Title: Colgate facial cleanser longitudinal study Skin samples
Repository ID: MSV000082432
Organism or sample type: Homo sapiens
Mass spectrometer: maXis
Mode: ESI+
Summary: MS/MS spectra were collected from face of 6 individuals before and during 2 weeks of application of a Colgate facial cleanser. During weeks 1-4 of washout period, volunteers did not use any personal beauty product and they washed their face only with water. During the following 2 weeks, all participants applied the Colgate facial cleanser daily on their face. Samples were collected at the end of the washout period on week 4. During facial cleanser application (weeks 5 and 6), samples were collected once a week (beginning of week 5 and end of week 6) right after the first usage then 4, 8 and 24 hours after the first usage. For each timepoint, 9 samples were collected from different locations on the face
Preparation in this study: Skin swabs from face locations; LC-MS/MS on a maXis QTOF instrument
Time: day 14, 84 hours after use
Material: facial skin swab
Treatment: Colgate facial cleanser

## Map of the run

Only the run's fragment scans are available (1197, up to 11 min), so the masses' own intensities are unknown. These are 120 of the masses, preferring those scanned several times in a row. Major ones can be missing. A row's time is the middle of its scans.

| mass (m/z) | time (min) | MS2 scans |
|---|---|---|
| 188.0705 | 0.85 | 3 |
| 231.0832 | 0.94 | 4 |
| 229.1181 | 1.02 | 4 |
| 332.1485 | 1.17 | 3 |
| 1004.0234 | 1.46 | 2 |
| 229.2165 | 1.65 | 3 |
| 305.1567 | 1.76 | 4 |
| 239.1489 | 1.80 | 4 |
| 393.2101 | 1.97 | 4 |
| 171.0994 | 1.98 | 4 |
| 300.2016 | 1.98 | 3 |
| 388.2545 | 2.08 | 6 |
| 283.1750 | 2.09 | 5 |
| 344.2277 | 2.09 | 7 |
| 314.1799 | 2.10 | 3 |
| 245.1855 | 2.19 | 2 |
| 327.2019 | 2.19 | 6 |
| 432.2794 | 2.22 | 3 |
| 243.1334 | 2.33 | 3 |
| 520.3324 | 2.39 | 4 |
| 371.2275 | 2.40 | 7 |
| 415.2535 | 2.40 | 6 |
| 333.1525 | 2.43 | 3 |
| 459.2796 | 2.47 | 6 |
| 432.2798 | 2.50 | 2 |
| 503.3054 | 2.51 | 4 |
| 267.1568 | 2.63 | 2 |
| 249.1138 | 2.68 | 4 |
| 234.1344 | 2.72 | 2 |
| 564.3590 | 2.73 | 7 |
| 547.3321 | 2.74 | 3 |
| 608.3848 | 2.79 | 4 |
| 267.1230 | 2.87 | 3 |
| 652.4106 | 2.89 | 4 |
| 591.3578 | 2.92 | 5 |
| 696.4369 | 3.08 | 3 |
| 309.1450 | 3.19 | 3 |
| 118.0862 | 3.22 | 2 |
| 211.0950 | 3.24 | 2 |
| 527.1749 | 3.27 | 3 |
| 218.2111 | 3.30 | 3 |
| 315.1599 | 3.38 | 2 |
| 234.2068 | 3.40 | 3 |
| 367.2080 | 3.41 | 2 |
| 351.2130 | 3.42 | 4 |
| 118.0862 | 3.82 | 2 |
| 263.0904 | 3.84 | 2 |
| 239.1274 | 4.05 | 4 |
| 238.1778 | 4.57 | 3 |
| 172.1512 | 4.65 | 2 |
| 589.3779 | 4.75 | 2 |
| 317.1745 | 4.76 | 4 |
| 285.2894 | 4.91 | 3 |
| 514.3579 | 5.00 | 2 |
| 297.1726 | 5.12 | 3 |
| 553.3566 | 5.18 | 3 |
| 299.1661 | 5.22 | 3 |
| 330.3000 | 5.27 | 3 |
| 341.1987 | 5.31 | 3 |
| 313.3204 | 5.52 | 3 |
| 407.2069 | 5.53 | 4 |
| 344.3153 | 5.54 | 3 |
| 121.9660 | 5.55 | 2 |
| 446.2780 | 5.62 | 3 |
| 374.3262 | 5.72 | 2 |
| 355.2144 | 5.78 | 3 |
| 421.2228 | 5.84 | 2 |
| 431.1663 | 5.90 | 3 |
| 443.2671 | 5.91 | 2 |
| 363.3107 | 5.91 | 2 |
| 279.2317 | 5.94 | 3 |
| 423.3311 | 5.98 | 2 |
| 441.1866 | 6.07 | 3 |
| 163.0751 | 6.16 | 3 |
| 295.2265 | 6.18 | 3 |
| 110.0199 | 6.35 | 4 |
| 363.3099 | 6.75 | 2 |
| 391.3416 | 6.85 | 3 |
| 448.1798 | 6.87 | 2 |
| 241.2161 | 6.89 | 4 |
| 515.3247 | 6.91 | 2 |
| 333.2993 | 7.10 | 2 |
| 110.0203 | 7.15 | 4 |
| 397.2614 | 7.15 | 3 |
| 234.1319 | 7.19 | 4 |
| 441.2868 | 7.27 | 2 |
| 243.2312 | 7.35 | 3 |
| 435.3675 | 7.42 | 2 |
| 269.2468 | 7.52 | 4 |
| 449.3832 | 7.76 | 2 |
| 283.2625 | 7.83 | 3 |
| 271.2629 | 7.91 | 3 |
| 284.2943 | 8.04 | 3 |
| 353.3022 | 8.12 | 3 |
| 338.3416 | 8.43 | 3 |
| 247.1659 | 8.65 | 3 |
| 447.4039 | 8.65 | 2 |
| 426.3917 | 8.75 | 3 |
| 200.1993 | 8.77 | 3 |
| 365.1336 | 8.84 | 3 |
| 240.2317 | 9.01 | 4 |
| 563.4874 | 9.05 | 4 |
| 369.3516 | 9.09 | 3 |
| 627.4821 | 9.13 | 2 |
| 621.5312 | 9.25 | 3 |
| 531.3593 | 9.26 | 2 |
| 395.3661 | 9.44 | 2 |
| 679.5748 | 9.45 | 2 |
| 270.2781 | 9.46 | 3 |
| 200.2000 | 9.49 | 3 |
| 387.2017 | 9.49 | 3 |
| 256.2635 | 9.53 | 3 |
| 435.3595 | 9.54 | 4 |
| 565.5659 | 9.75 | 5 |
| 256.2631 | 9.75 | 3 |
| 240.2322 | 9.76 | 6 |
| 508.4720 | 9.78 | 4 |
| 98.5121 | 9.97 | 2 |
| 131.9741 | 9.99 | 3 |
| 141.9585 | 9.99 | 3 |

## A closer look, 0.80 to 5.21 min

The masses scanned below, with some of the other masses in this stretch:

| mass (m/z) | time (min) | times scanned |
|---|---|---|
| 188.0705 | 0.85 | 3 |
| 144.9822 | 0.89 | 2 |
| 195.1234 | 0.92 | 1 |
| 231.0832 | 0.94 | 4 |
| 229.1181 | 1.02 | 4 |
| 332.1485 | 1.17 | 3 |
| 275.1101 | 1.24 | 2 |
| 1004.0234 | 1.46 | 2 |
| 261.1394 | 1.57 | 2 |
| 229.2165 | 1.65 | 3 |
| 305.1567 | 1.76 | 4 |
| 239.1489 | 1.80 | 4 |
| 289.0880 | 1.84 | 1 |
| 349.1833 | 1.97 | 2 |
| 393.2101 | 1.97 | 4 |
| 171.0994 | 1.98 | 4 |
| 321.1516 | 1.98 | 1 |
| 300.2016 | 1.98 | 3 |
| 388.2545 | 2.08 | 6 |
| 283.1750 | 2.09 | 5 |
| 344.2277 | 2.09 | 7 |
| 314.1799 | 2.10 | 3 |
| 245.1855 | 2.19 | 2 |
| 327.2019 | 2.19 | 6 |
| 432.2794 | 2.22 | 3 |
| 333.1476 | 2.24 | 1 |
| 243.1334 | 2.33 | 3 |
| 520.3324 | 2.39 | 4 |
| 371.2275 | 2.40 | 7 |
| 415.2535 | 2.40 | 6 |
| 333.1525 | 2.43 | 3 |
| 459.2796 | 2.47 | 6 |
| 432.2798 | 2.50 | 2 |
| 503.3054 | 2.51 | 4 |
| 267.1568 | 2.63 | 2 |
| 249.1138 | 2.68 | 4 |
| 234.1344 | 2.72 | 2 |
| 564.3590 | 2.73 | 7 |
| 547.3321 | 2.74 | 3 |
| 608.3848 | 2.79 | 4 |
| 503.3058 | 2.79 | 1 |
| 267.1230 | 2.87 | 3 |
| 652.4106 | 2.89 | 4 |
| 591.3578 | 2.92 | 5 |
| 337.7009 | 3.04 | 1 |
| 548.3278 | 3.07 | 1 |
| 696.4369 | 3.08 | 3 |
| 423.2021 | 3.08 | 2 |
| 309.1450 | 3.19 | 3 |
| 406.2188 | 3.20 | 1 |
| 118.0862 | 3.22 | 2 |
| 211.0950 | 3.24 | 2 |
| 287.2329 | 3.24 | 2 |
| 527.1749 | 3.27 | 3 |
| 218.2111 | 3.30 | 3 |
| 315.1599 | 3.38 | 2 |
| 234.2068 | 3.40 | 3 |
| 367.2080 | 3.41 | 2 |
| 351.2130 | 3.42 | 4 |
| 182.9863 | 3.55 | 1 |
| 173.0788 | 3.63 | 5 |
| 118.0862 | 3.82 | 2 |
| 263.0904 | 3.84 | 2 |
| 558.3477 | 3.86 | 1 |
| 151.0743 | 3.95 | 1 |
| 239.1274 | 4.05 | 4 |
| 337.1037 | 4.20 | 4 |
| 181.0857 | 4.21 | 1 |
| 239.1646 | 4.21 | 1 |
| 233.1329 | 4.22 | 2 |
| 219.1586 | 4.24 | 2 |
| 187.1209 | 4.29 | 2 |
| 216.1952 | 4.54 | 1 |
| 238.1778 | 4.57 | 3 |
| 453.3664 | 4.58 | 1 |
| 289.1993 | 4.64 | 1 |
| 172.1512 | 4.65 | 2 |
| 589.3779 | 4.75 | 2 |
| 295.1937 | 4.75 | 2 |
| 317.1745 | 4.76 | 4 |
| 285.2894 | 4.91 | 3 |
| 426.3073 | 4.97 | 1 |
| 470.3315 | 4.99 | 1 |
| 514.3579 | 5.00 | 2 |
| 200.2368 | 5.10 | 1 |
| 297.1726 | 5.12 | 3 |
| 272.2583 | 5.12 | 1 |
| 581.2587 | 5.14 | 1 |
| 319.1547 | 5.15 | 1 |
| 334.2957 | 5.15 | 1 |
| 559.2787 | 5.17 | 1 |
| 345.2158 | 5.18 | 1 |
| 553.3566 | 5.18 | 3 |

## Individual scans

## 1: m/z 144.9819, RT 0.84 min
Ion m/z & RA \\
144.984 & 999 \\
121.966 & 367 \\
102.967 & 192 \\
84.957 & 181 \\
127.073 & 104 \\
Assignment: Ion formula probably C5H2N2NaS+. A better scan would help confirm this.

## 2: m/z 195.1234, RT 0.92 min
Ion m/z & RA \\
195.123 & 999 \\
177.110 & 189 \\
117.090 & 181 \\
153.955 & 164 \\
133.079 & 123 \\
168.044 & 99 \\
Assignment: Ion formula probably C8H19O5+. A better scan would help confirm this.

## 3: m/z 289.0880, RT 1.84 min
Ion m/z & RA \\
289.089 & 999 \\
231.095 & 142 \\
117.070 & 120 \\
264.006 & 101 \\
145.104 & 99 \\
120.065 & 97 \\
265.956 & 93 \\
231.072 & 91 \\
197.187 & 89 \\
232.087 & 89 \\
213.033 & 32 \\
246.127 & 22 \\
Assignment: By mass alone: 120.065 C4H10NO3+, 117.070 C9H9+.

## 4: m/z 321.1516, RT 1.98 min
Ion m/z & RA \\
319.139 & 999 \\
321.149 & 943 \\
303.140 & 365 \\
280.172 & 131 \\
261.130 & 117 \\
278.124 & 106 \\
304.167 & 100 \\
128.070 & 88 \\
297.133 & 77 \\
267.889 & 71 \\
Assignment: Losses from the precursor: C2H4O2 to 261.130. Formula candidates: C18H25O3S+, score 0.27.

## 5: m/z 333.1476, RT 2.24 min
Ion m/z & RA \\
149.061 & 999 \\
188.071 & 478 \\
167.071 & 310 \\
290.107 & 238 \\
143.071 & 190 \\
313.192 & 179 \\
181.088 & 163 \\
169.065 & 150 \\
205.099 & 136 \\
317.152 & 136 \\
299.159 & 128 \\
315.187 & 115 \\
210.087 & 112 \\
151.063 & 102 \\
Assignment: Formula candidates: C14H25N2O5S+, score 0.15.

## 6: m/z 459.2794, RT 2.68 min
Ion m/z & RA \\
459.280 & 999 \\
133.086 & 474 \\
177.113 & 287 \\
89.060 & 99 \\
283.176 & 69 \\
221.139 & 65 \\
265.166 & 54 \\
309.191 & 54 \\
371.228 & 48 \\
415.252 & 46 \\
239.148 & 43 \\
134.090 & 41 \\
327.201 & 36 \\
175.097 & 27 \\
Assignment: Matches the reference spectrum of decaethylene glycol. Formula C20H42O11, ion [M+H]+, structure OCCOCCOCCOCCOCCOCCOCCOCCOCCOCCO. Regioisomers cannot be ruled out by MS2.
Fragment ions:
  89.060 C4H9O2+ from *CCOCCO
  133.086 C6H13O3+ from *CCOCCOCCO
  175.097 C8H15O4+
  177.113 C8H17O4+ from *CCOCCOCCOCCO
  221.139 C10H21O5+ from *CCOCCOCCOCCOCCO
  239.148 C10H23O6+ from *OCCOCCOCCOCCOCCO
  265.166 C12H25O6+ from *CCOCCOCCOCCOCCOCCO
  283.176 C12H27O7+ from *OCCOCCOCCOCCOCCOCCO
  309.191 C14H29O7+ from *CCOCCOCCOCCOCCOCCOCCO
  327.201 C14H31O8+ from *OCCOCCOCCOCCOCCOCCOCCO
  371.228 C16H35O9+ from *OCCOCCOCCOCCOCCOCCOCCOCCO
  415.252 C18H39O10+ (loss of C2H4O)
  459.280 C20H43O11+ precursor

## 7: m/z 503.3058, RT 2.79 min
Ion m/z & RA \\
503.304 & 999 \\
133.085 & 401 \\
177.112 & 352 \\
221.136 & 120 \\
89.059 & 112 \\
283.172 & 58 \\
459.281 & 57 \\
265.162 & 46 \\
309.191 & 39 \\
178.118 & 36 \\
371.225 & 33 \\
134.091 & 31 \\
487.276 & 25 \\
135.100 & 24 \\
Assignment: C22H46O12, [M+H]+: undecaethylene glycol or an isomer (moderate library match). OCCOCCOCCOCCOCCOCCOCCOCCOCCOCCOCCO.
Fragment ions:
  89.059 C4H9O2+
  133.085 C6H13O3+
  177.112 C8H17O4+
  459.281 C20H43O11+ (loss of C2H4O)
  503.304 C22H47O12+ precursor

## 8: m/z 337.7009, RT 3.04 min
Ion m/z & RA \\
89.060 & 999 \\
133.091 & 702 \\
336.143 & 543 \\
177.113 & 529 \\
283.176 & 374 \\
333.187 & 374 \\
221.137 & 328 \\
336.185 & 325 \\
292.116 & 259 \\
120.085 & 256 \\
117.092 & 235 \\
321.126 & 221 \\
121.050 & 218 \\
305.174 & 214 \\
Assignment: By mass alone: 117.092 C6H13O2+, 89.060 C4H9O2+. Often a marker: 89.060 (polyethylene glycol unit); isomers are possible.

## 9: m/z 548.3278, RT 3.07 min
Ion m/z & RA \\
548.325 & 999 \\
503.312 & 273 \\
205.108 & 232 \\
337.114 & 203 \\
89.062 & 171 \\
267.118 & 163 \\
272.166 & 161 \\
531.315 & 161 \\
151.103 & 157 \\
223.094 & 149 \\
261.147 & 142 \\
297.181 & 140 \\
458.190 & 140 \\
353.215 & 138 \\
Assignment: Ion formula probably C23H50NO13+. The call may need more than this one scan.

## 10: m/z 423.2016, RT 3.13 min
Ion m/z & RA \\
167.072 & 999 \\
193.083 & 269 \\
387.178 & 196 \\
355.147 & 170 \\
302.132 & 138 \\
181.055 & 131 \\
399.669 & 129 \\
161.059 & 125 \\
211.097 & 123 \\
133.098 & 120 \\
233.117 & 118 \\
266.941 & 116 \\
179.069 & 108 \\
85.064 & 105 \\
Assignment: Ion formula probably C22H31O8+. Some main peaks are unassigned, so the spectrum may be mixed.

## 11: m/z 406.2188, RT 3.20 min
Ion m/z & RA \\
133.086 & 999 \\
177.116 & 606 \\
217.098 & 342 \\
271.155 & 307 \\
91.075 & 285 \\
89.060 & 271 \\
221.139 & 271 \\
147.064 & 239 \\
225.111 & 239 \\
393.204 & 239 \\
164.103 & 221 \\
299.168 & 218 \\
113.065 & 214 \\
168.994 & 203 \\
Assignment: By mass alone: 91.075 C4H11O2+, 89.060 C4H9O2+. Often a marker: 89.060 (polyethylene glycol unit); isomers are possible.

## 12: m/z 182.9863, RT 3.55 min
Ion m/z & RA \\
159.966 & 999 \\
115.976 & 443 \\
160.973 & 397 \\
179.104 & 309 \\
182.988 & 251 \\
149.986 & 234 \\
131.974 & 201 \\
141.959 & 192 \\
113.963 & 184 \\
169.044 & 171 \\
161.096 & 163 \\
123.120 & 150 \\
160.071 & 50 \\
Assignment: Reads as inorganic or metal-containing ion. A better scan would help confirm this.

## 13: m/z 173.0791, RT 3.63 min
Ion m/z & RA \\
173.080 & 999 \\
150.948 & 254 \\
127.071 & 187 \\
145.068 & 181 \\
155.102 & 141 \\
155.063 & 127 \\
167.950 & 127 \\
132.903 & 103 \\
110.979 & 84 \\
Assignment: Ion formula probably C8H13O4+. A better scan would help confirm this.

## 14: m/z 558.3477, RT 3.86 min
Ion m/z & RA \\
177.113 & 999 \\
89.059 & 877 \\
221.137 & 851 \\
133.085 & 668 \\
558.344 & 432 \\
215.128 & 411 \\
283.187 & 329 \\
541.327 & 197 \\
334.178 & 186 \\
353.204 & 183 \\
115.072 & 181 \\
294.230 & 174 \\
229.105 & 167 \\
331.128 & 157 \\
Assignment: C25H52NO12+; most likely C25H48O12 as [M+NH4]+. No structure assigned. A better scan would help confirm this.
Fragment ions:
  89.059 C4H9O2+
  133.085 C6H13O3+
  177.113 C8H17O4+
  215.128 C11H19O4+
  541.327 C25H49O12+ (loss of NH3)
  558.344 C25H52NO12+ precursor
Ranked candidates for C25H48O12 [M+NH4]+:
  O=C(O)CCCCCCCC(=O)OCCOCCOCCOCCOCCOCCOCCOCCO (in silico) (13%)
  O=C(CCCCCCCC(=O)OCCOCCOCCOCCO)OCCOCCOCCOCCO (in silico) (6%)
  none of these (81%)

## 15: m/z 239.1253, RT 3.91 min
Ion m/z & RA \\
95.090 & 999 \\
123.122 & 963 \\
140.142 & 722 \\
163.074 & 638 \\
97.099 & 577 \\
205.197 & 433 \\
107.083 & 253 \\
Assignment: The ion is C13H19O4+. A better scan would help confirm this.

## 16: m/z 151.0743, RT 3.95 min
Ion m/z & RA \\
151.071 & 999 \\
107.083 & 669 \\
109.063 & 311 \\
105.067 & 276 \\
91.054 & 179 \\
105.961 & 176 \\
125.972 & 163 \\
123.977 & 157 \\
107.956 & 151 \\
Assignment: Losses from the precursor: C2H2O to 109.063, C2H4O2 to 91.054. By mass alone: 91.054 C7H7+. Often a marker: 91.054 (benzyl or tropylium); isomers are possible.

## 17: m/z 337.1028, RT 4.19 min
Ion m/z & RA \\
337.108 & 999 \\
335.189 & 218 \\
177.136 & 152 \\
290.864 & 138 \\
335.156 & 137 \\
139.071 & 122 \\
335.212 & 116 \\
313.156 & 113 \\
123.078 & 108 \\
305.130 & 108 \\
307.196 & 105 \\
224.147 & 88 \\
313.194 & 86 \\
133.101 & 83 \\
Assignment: The ion is C18H18NaO5+. Another ion of the same compound would help confirm this.

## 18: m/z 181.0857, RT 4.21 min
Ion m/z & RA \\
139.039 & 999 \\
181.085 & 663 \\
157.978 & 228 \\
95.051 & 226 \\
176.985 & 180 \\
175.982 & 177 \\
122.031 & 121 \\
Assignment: [M+H]+ of C10H12O3; best candidate, uncertain: Propylparaben, CCCOC(=O)c1ccc(O)cc1.
Fragment ions:
  139.039 C7H7O3+ (loss of C3H6)
  181.085 C10H13O3+ precursor
Ranked candidates for C10H12O3 [M+H]+:
  Propylparaben, CCCOC(=O)c1ccc(O)cc1 (53%)
  Isopropylparaben, CC(C)OC(=O)c1ccc(O)cc1 (5%)
  4-Propoxybenzoic acid, CCCOc1ccc(C(=O)O)cc1 (3%)
  none of these (39%)

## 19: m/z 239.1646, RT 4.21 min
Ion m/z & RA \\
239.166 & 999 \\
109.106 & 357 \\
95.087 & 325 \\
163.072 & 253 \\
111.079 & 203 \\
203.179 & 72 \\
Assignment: Ion formula probably C14H23O3+.

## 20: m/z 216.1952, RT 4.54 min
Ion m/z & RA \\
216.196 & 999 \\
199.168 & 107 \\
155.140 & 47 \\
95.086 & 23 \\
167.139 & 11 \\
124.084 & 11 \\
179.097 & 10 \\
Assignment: The ion is C12H26NO2+.
Fragment ions:
  95.086 C7H11+
  199.168 C12H23O2+ (loss of NH3)
  216.196 C12H26NO2+ precursor

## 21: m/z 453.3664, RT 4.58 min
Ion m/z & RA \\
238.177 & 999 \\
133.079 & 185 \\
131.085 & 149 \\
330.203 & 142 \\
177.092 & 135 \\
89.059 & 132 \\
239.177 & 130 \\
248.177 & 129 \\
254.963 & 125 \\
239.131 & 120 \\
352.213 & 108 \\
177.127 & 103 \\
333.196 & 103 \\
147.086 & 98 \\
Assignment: Ion formula probably C24H50N2NaO4+. Another ion of the same compound would help confirm this.
Fragment ions:
  131.085 C10H11+
  177.092 C11H13O2+
  238.177 C12H25NNaO2+

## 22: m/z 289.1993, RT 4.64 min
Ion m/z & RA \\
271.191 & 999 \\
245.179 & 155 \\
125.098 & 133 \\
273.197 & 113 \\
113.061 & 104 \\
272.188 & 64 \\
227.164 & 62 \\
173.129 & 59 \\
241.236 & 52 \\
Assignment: Ion formula probably C15H29O5+. Another ion of the same compound would help confirm this.
Fragment ions:
  113.061 C6H9O2+ (loss of C9H20O3)
  227.164 C13H23O3+ (loss of C2H6O2)
  271.191 C15H27O4+ (loss of H2O)

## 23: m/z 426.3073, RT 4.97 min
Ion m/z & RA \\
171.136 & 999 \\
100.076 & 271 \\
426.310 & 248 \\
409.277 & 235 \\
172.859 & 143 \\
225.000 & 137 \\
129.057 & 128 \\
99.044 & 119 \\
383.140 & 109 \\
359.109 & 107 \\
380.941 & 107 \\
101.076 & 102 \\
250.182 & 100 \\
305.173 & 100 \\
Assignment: The ion is C20H44NO8+. A better scan would help confirm this.

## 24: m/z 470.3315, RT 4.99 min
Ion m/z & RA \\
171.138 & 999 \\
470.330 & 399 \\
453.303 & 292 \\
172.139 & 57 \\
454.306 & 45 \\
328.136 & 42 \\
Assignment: The ion is C22H48NO9+. Another ion of the same compound would help confirm this.
Fragment ions:
  171.138 C10H19O2+
  470.330 C22H48NO9+ precursor

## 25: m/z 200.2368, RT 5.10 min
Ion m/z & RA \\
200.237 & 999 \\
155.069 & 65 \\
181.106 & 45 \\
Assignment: The ion is C13H30N+. A better scan would help confirm this.

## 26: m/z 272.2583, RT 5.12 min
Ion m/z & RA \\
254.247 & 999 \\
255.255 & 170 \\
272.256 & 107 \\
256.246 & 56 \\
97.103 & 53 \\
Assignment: C16H34NO2+; most likely C16H33NO2 as [M+H]+. No structure assigned.
Fragment ions:
  254.247 C16H32NO+ (loss of H2O)

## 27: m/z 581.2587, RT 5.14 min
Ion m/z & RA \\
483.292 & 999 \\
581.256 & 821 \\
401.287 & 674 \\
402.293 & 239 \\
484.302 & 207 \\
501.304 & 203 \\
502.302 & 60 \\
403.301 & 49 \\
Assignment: Ion formula probably C24H46NaO12S+.
Fragment ions:
  401.287 C20H42NaO6+ (loss of C4H4O6S)
  483.292 C24H44NaO8+ (loss of H2O4S)
  501.304 C24H46NaO9+ (loss of SO3)
  581.256 C24H46NaO12S+ precursor

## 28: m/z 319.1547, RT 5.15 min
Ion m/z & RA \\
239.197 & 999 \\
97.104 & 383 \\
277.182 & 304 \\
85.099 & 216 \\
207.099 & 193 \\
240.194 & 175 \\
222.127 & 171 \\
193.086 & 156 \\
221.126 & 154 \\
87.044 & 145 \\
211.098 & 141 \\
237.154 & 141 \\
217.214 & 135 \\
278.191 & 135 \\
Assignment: By mass alone: 87.044 C4H7O2+.

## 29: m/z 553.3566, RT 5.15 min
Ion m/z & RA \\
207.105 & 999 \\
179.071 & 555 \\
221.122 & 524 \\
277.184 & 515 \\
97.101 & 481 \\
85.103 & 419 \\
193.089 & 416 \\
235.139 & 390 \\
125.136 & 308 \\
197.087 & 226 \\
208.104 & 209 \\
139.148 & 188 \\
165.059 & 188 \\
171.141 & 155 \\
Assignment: The ion at 277.184 would be the monomer if this is a proton-bound dimer. By mass alone: 139.148 C10H19+, 97.101 C7H13+.

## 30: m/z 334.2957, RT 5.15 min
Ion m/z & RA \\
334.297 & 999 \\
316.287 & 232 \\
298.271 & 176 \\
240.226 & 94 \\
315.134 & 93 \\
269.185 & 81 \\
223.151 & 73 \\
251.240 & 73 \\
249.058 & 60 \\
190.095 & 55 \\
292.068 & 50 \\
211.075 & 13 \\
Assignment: Ion formula probably C18H40NO4+. A better scan would help confirm this.

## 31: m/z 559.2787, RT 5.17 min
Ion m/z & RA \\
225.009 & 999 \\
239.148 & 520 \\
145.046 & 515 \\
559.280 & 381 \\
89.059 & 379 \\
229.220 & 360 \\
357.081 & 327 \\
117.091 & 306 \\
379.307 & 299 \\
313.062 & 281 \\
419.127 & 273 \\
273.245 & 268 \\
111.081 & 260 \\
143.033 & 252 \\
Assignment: The ion is C24H47O12S+. A better scan would help confirm this.

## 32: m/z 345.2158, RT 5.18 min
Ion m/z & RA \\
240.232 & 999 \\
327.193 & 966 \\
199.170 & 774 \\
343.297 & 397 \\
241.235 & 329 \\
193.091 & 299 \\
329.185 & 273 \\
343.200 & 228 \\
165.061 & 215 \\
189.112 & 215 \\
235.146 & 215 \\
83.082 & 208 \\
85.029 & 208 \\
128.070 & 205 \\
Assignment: By mass alone: 85.029 C4H5O2+.

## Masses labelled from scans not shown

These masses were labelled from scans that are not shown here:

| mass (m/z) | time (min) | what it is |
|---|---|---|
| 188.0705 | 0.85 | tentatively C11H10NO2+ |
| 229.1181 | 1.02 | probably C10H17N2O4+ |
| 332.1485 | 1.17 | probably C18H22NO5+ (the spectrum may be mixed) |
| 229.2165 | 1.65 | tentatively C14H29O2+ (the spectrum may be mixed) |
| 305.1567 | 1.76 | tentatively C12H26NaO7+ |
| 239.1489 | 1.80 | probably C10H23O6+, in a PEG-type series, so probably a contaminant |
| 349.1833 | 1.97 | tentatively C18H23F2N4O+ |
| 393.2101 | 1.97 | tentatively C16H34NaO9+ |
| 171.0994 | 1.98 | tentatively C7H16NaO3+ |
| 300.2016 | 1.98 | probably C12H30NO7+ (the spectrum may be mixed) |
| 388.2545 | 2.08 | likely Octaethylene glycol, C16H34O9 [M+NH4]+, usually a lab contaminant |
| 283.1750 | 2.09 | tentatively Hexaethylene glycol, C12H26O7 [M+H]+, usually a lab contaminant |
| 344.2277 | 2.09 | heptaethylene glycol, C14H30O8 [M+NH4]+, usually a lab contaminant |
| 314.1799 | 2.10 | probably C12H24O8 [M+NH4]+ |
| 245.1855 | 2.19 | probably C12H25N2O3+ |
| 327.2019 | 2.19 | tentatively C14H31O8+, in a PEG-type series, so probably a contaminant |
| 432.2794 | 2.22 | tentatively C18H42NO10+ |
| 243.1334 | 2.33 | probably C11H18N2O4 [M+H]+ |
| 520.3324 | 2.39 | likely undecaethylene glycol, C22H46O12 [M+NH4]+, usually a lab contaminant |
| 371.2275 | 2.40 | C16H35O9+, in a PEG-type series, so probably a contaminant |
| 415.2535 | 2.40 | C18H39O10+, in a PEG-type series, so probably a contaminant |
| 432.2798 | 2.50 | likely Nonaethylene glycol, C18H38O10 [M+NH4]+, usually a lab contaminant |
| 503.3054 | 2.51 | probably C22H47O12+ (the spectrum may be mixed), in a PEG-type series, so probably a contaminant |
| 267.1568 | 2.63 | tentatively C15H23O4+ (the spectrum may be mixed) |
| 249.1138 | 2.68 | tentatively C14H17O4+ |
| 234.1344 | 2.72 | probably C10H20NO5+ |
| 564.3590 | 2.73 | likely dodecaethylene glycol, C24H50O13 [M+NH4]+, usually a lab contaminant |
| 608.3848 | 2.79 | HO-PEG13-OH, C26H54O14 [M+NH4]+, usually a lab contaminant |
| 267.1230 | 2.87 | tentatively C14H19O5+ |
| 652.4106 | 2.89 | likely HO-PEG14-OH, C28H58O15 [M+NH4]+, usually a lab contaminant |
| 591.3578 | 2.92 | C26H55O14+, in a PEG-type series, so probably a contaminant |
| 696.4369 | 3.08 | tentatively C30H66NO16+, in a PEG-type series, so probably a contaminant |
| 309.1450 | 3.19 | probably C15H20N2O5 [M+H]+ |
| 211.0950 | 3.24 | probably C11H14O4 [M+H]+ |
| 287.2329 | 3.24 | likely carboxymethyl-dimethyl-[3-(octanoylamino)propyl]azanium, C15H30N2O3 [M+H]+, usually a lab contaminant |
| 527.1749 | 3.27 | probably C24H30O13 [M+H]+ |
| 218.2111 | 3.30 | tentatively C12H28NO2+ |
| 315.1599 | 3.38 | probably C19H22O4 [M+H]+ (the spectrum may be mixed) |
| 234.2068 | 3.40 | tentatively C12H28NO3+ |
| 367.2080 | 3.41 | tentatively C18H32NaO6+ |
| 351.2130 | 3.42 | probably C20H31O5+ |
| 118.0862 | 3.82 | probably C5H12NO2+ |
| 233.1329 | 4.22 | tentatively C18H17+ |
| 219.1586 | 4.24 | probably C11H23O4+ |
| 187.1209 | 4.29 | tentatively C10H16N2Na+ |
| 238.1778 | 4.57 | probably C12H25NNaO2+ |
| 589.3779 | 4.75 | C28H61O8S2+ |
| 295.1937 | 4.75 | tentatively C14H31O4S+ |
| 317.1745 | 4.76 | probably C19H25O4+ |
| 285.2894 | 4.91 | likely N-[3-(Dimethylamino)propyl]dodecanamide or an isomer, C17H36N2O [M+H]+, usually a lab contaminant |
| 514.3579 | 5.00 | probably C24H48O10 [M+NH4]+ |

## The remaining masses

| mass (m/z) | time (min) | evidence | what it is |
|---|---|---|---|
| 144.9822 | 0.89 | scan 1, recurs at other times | tentatively C5H2N2NaS+ (perhaps background, or a peak's tail) |
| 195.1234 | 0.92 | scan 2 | tentatively C8H19O5+ |
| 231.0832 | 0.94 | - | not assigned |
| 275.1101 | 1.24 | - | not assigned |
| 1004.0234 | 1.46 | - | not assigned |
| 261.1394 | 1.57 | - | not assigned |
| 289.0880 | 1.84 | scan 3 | not assigned |
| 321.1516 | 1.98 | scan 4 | not assigned |
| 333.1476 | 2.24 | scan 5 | not assigned |
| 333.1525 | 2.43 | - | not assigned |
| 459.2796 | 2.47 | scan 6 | putatively decaethylene glycol, C20H42O11 [M+H]+, usually a lab contaminant |
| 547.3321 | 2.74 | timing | probably [M+H]+ of the molecule that gives 564.3590 (likely dodecaethylene glycol), usually a lab contaminant |
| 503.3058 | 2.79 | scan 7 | tentatively undecaethylene glycol or an isomer, C22H46O12 [M+H]+, usually a lab contaminant |
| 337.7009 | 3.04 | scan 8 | not assigned |
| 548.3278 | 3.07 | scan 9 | tentatively C23H50NO13+ |
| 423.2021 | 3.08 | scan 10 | tentatively C22H31O8+ (the spectrum may be mixed) |
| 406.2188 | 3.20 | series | probably an ethoxylated polymer, one of a series with steps of C2H4O |
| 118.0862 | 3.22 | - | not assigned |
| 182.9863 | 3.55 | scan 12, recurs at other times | probably an inorganic or metal-containing ion (perhaps background, or a peak's tail) |
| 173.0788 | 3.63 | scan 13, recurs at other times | tentatively C8H13O4+ (perhaps background, or a peak's tail) |
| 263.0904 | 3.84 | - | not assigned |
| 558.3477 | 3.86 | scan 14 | probably C25H48O12 [M+NH4]+ |
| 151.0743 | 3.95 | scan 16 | not assigned |
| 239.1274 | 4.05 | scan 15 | probably C13H19O4+ |
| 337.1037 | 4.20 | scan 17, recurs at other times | probably C18H18NaO5+ (perhaps background, or a peak's tail) |
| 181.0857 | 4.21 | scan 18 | tentatively Propylparaben, C10H12O3 [M+H]+ |
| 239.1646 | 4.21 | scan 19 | tentatively C14H23O3+ |
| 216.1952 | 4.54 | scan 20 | C12H26NO2+ |
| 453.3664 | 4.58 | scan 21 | tentatively C24H50N2NaO4+ |
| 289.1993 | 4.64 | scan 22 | tentatively C15H29O5+ |
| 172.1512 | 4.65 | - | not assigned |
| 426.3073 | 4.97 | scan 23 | probably C20H44NO8+ |
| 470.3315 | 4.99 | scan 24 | probably C22H48NO9+ |
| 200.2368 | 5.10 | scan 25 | probably C13H30N+ |
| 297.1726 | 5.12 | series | probably an ethoxylated polymer, one of a series with steps of C2H4O |
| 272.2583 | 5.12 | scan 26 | probably C16H33NO2 [M+H]+ |
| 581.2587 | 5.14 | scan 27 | tentatively C24H46NaO12S+ |
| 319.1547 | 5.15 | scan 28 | not assigned |
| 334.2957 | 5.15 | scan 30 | tentatively C18H40NO4+ |
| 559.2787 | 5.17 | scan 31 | probably C24H47O12S+ |
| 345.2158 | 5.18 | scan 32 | not assigned |
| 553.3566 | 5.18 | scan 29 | not assigned |

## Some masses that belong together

- At 2.73 min, 2 masses probably come from one molecule, likely dodecaethylene glycol (C24H50O13), usually a lab contaminant: 564.3590 [M+NH4]+ and 547.3321 [M+H]+.